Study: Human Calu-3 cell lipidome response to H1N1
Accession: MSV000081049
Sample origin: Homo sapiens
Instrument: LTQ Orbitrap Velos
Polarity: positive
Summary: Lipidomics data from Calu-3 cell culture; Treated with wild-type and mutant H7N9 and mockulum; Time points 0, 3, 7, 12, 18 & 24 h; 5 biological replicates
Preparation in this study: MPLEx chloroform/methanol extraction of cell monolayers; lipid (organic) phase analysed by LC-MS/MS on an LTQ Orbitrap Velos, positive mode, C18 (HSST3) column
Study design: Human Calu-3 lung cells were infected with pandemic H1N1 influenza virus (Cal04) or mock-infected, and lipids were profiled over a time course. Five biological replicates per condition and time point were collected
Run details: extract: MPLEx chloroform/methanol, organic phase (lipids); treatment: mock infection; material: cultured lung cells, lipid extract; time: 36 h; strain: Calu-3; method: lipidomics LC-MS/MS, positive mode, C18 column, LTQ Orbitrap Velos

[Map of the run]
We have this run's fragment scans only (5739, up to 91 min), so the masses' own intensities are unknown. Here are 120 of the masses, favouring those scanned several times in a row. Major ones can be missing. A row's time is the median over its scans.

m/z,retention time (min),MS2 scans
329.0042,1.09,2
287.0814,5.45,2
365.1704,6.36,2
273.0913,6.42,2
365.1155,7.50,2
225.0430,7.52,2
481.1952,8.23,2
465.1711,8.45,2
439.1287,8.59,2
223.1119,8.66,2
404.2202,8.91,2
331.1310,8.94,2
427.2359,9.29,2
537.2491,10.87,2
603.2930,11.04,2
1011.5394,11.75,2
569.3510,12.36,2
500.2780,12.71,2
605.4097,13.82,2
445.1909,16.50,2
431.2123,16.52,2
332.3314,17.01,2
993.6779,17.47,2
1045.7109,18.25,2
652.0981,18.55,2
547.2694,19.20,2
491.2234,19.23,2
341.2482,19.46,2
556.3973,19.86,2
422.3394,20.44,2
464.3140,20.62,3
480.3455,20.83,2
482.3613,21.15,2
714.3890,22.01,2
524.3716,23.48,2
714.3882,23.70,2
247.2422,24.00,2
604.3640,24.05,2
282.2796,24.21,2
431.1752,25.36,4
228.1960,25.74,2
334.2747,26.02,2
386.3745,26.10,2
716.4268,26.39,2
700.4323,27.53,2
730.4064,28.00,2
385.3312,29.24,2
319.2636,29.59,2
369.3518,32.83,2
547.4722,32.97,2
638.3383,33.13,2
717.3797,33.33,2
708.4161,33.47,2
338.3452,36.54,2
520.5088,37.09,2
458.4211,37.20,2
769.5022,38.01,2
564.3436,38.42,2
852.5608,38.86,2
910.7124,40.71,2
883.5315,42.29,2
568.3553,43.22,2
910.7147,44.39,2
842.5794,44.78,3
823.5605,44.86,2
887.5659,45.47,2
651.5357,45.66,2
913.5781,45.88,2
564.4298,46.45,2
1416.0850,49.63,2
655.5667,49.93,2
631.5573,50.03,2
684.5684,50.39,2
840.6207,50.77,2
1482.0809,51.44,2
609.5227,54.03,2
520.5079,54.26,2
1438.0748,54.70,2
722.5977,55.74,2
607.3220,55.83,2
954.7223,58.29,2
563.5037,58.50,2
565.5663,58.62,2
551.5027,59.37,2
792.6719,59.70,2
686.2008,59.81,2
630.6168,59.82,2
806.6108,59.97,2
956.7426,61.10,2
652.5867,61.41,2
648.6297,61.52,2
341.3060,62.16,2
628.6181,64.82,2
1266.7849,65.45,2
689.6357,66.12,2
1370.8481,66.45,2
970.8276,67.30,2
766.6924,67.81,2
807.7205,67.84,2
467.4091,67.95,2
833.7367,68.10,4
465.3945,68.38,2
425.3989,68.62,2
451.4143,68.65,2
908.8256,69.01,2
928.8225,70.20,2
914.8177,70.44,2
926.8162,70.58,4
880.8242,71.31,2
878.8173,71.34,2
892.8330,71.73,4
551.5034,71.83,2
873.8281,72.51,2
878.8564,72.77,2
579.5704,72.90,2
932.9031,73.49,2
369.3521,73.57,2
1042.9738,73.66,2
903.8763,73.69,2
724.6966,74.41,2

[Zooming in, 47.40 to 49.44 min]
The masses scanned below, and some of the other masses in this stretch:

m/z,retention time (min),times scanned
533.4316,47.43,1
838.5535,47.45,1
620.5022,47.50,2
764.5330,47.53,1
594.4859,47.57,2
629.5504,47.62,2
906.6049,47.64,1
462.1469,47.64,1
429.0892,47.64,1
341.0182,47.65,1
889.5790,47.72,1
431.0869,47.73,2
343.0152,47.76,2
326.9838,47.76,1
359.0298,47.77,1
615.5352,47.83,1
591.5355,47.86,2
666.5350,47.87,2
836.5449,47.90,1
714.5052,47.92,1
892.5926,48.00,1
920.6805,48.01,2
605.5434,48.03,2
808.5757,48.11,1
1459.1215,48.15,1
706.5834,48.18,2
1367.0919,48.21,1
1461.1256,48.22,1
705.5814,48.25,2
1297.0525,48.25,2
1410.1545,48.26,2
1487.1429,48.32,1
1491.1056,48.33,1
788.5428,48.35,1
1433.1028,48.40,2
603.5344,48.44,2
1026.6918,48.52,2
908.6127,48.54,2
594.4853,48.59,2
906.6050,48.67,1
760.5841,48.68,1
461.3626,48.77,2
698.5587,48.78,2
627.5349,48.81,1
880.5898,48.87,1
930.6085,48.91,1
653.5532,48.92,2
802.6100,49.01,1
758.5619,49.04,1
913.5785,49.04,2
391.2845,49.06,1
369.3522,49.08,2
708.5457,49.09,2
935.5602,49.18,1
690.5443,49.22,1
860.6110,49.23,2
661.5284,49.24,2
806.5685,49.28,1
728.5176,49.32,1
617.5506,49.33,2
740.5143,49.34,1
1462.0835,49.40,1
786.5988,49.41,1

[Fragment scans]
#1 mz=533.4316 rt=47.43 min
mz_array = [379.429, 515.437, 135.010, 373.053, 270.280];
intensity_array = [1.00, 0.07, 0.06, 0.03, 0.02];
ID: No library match. Formula candidates: C32H57N2O4+, score 0.33.

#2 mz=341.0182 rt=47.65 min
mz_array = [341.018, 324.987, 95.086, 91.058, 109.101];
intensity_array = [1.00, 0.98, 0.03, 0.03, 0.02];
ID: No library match. Formula candidates: C14H14ClN2O2S2+, score 0.47; C10H13O11S+, score 0.14.

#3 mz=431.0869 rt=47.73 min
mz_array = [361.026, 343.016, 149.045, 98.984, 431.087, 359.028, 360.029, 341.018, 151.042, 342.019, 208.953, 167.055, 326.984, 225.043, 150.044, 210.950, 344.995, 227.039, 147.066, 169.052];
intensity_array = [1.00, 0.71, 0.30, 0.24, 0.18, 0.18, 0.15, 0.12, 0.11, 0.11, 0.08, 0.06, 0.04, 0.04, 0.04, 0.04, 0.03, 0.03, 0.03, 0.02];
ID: Reads as metal adduct ion.

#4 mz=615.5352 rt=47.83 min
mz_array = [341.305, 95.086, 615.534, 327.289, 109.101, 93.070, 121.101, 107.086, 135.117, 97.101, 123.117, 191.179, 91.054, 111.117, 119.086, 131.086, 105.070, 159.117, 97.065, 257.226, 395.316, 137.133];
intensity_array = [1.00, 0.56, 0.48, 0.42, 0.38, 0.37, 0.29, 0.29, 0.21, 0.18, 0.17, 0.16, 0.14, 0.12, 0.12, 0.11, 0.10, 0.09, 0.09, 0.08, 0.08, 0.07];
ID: Ion formula probably C40H71O4+. Class: Glycerolipids.
Annotated peaks: 91.054: C7H7+; 93.070: C7H9+; 95.086: C7H11+; 97.065: C6H9O+; 97.101: C7H13+; 105.070: C8H9+; 107.086: C8H11+; 109.101: C8H13+; 111.117: C8H15+; 119.086: C9H11+; 121.101: C9H13+; 123.117: C9H15+; 131.086: C10H11+; 135.117: C10H15+; 137.133: C10H17+; 159.117: C12H15+; 191.179: C14H23+; 257.226: C19H29+; 327.289: C20H39O3+; 341.305: C21H41O3+; 395.316: C24H43O4+; 615.534: C40H71O4+ (precursor)

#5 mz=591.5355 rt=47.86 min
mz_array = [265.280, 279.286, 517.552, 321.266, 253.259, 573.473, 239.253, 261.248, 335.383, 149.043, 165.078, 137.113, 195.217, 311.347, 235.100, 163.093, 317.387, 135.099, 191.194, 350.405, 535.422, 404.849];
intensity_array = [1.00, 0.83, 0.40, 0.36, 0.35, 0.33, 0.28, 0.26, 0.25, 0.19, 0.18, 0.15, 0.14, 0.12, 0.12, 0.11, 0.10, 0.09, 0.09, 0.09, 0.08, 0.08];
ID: The ion is C38H71O4+. A better scan would help confirm this.

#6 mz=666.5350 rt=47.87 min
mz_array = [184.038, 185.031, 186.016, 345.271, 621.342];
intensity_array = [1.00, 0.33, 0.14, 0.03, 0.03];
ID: Ion formula probably C36H75NO7P+. What was isolated is the M+2 isotope of that ion.

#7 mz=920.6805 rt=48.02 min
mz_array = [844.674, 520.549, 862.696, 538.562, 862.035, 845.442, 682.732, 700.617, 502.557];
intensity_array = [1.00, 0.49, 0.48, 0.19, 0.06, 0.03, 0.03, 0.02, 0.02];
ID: Ion formula probably C48H94N3O13+. A better scan would help confirm this.

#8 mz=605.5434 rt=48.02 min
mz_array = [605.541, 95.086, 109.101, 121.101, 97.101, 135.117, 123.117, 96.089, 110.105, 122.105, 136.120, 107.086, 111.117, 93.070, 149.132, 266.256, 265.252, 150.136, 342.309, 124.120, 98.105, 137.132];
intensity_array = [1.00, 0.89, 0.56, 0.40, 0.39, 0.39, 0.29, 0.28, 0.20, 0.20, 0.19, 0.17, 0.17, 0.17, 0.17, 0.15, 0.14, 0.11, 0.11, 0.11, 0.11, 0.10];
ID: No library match. Formula: undetermined. Fragments with one fitting formula: 149.132 C11H17+, 137.132 C10H17+, 135.117 C10H15+, 123.117 C9H15+, 121.101 C9H13+, 111.117 C8H15+, 109.101 C8H13+, 107.086 C8H11+, 97.101 C7H13+, 95.086 C7H11+, 93.070 C7H9+.

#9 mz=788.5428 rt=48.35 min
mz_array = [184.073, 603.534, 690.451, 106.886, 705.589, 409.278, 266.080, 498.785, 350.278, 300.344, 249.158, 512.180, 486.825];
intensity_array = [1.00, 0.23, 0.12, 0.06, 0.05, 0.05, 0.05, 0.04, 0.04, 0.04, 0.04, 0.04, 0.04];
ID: Ion formula probably C42H79NO10P+.
Annotated peaks: 184.073: C5H15NO4P+; 266.080: C16H12NO3+; 603.534: C39H71O4+; 690.451: C39H65NO7P+

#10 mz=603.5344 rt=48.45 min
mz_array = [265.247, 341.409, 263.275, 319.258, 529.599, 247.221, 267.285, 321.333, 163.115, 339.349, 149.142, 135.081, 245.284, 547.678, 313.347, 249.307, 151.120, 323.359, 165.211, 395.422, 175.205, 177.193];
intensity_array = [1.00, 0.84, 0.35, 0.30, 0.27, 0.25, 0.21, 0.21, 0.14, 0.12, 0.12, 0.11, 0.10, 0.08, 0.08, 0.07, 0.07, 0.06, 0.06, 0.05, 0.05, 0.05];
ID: The ion is C39H71O4+. A better scan would help confirm this.

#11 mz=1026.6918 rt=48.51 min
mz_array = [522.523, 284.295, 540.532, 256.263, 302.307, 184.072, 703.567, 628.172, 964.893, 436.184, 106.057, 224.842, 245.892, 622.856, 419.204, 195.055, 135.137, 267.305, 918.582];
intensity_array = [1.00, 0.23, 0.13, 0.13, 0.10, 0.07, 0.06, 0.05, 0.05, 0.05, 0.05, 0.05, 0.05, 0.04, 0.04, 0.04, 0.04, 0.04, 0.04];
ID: Ion formula probably C52H100NO18+. A better scan would help confirm this. Some main peaks are unassigned, so the spectrum may be mixed.

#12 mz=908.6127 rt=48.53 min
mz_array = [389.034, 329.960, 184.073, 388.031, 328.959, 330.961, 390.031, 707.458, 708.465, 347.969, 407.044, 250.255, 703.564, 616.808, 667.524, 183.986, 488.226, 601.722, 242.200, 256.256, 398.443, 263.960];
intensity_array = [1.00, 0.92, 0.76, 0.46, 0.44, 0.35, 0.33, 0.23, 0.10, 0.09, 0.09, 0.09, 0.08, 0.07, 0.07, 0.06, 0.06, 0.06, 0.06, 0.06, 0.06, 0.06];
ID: phosphatidylcholine; PC 46:11; C54H86NO8P; [M+H]+.
Annotated peaks: 184.073: C5H15NO4P+

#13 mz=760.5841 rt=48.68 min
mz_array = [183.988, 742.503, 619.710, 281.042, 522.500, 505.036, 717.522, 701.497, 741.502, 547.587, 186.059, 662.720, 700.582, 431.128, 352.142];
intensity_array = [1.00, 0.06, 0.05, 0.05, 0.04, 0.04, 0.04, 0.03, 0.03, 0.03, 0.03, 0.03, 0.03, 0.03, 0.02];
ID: Ion formula probably C42H83NO8P+.

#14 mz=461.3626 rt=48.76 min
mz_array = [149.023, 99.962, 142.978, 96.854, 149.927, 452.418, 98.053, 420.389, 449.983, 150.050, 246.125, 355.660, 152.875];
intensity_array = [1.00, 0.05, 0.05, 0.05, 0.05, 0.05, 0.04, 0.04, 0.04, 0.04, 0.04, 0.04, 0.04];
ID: Ion formula probably C29H49O4+.
Structure candidates for C29H48O4 [M+H]+, most likely first: 1-O-decyl 2-O-undecyl benzene-1,2-dicarboxylate, CCCCCCCCCCCOC(=O)c1ccccc1C(=O)OCCCCCCCCCC (0.19); 1-O-decyl 2-O-(9-methyldecyl) benzene-1,2-dicarboxylate, CCCCCCCCCCOC(=O)c1ccccc1C(=O)OCCCCCCCCC(C)C (0.09); 2-O-(8-methylnonyl) 1-O-undecyl benzene-1,2-dicarboxylate, CCCCCCCCCCCOC(=O)c1ccccc1C(=O)OCCCCCCCC(C)C (0.05); CCCCCCCCCCCCCCOC(=O)c1ccccc1C(=O)OC(C)CCC(C)C (0.03); something else (0.64)
Annotated peaks: 149.023: C8H5O3+

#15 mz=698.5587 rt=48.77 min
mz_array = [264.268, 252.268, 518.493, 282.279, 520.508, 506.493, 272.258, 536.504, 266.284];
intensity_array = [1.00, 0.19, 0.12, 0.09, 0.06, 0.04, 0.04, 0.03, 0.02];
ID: The fragments point to hexosylceramide: HexCer 18:1;O2/16:1, C40H75NO8, [M+H]+.
Annotated peaks: 252.268: C17H34N+; 264.268: C18H34N+; 282.279: C18H36NO+; 506.493: C33H64NO2+; 518.493: C34H64NO2+; 520.508: C34H66NO2+

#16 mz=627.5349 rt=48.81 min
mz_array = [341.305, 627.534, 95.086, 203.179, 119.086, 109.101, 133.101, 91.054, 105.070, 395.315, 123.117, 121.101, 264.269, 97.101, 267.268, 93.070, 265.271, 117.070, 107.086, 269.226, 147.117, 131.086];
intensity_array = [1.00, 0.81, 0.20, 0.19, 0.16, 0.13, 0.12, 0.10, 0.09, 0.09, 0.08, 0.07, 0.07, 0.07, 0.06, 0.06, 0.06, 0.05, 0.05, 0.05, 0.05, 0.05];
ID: Ion formula probably C41H71O4+.
Annotated peaks: 91.054: C7H7+; 93.070: C7H9+; 95.086: C7H11+; 97.101: C7H13+; 105.070: C8H9+; 107.086: C8H11+; 109.101: C8H13+; 117.070: C9H9+; 119.086: C9H11+; 121.101: C9H13+; 123.117: C9H15+; 131.086: C10H11+; 133.101: C10H13+; 147.117: C11H15+; 203.179: C15H23+; 267.268: C18H35O+; 269.226: C20H29+; 341.305: C21H41O3+; 395.315: C24H43O4+; 627.534: C41H71O4+ (precursor)

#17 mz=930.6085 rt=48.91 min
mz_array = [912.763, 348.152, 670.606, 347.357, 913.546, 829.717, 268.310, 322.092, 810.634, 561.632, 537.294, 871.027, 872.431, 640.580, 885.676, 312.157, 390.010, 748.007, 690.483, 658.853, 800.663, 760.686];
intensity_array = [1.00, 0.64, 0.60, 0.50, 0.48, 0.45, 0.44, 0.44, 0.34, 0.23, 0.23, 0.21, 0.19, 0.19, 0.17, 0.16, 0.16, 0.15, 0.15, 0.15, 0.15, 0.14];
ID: Ion formula probably C49H89NO13P+. This ion alone may not settle the call.

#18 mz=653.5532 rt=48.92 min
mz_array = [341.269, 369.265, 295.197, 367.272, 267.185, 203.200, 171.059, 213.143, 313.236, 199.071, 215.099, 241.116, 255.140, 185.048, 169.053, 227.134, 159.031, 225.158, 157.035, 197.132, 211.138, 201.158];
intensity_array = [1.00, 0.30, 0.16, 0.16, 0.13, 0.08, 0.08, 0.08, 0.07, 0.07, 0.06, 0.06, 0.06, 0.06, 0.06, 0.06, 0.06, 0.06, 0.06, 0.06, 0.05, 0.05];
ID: The ion is C43H73O4+. A better scan would help confirm this.
Annotated peaks: 197.132: C15H17+; 341.269: C20H37O4+

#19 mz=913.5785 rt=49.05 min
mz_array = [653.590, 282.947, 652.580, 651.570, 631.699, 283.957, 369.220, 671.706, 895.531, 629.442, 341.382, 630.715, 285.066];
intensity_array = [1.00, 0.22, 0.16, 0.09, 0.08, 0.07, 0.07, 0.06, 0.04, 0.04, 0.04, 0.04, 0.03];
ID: Ion formula probably C49H86O13P+. A better scan would help confirm this.

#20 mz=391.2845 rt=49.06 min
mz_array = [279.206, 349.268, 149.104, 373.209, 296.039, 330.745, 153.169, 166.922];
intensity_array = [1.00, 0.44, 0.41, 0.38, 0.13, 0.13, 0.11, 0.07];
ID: Ion formula probably C24H39O4+. A better scan would help confirm this. Some main peaks are unassigned, so the spectrum may be mixed.

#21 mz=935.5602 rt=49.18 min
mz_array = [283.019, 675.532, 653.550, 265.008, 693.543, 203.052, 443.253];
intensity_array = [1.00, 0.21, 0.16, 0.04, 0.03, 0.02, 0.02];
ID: [M+Na]+ of PI 40:5, C49H85O13P.
Annotated peaks: 265.008: C6H11NaO8P+; 283.019: C6H13NaO9P+

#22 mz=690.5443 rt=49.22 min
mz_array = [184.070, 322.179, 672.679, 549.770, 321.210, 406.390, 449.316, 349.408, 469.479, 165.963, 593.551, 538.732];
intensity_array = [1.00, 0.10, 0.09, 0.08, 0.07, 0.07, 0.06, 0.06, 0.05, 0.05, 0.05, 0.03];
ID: The ion is C38H77NO7P+.

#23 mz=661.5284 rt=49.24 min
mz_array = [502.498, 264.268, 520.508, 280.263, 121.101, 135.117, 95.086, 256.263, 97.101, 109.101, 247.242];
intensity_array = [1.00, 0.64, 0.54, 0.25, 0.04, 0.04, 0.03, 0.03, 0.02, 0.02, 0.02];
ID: Probably PE-Cer 34:1;O2, C36H73N2O6P, as [M+H]+.
Annotated peaks: 121.101: C9H13+; 135.117: C10H15+; 264.268: C18H34N+; 280.263: C18H34NO+; 502.498: C34H64NO+; 520.508: C34H66NO2+

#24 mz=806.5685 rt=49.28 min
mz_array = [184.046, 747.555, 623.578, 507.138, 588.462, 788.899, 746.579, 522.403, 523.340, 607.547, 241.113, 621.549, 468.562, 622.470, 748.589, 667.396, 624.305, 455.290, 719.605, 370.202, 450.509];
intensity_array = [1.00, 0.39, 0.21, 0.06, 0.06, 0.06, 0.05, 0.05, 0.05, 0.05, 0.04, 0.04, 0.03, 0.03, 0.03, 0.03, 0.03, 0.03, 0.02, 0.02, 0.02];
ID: Ion formula probably C46H81NO8P+. A better scan would help confirm this.

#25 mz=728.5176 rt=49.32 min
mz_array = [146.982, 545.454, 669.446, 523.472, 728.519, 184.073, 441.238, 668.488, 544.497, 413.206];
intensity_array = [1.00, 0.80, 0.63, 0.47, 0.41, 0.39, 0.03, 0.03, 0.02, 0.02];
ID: C38H76NNaO8P+; most likely C38H76NO8P as [M+Na]+. No structure assigned.
Annotated peaks: 146.982: C2H5NaO4P+; 523.472: C33H63O4+; 545.454: C33H62NaO4+; 669.446: C35H67NaO8P+ (C3H9N lost); 728.519: C38H76NNaO8P+ (precursor)

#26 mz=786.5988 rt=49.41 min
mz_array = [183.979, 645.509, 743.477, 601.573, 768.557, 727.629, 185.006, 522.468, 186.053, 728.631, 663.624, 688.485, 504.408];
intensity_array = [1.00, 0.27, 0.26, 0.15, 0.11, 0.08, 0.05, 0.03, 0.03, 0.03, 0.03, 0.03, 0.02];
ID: Ion formula probably C44H85NO8P+. A better scan would help confirm this.

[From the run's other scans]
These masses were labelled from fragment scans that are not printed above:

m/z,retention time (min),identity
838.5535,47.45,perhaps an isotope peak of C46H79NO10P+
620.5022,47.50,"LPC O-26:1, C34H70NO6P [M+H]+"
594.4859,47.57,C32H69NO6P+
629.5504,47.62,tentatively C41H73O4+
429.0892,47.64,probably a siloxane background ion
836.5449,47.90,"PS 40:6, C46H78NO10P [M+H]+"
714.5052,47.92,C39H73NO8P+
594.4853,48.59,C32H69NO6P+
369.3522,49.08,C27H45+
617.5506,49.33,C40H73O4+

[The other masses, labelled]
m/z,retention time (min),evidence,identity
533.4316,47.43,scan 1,unknown
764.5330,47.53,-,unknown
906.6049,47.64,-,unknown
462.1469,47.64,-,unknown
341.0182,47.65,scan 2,unknown
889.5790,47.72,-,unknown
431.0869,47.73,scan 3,probably a metal adduct ion
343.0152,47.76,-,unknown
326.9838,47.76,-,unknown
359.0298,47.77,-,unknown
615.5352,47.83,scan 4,tentatively C40H71O4+
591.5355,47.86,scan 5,probably C38H71O4+
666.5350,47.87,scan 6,perhaps an isotope peak of C36H75NO7P+
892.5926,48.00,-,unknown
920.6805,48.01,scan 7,tentatively C48H94N3O13+
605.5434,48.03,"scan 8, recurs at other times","unknown (perhaps background, or a peak's tail)"
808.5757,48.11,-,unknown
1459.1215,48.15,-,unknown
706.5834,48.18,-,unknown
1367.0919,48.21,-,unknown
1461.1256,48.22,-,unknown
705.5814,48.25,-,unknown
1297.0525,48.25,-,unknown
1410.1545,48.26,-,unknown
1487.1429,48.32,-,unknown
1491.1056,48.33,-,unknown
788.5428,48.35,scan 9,tentatively C42H79NO10P+
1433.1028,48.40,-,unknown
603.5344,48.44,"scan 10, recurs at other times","probably C39H71O4+ (perhaps background, or a peak's tail)"
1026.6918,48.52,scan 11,tentatively C52H100NO18+ (the spectrum may be mixed)
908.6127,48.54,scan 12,"PC 46:11, C54H86NO8P [M+H]+"
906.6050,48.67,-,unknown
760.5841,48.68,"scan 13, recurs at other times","tentatively C42H83NO8P+ (perhaps background, or a peak's tail)"
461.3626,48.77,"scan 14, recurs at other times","tentatively C29H49O4+ (perhaps background, or a peak's tail)"
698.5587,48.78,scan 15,"HexCer 18:1;O2/16:1, C40H75NO8 [M+H]+"
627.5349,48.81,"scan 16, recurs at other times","tentatively C41H71O4+ (perhaps background, or a peak's tail)"
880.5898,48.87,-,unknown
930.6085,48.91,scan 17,tentatively C49H89NO13P+
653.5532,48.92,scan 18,probably C43H73O4+
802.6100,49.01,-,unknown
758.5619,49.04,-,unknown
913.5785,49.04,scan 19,tentatively C49H86O13P+
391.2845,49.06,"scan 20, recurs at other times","tentatively C24H39O4+ (the spectrum may be mixed) (perhaps background, or a peak's tail)"
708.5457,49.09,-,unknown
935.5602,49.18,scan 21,"PI 40:5, C49H85O13P [M+Na]+"
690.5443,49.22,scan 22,probably C38H77NO7P+
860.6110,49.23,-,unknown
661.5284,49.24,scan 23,"likely PE-Cer 34:1;O2, C36H73N2O6P [M+H]+"
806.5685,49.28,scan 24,tentatively C46H81NO8P+
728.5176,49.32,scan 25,probably C38H76NO8P [M+Na]+
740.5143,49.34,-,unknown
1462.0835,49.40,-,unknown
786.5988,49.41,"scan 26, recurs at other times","tentatively C44H85NO8P+ (perhaps background, or a peak's tail)"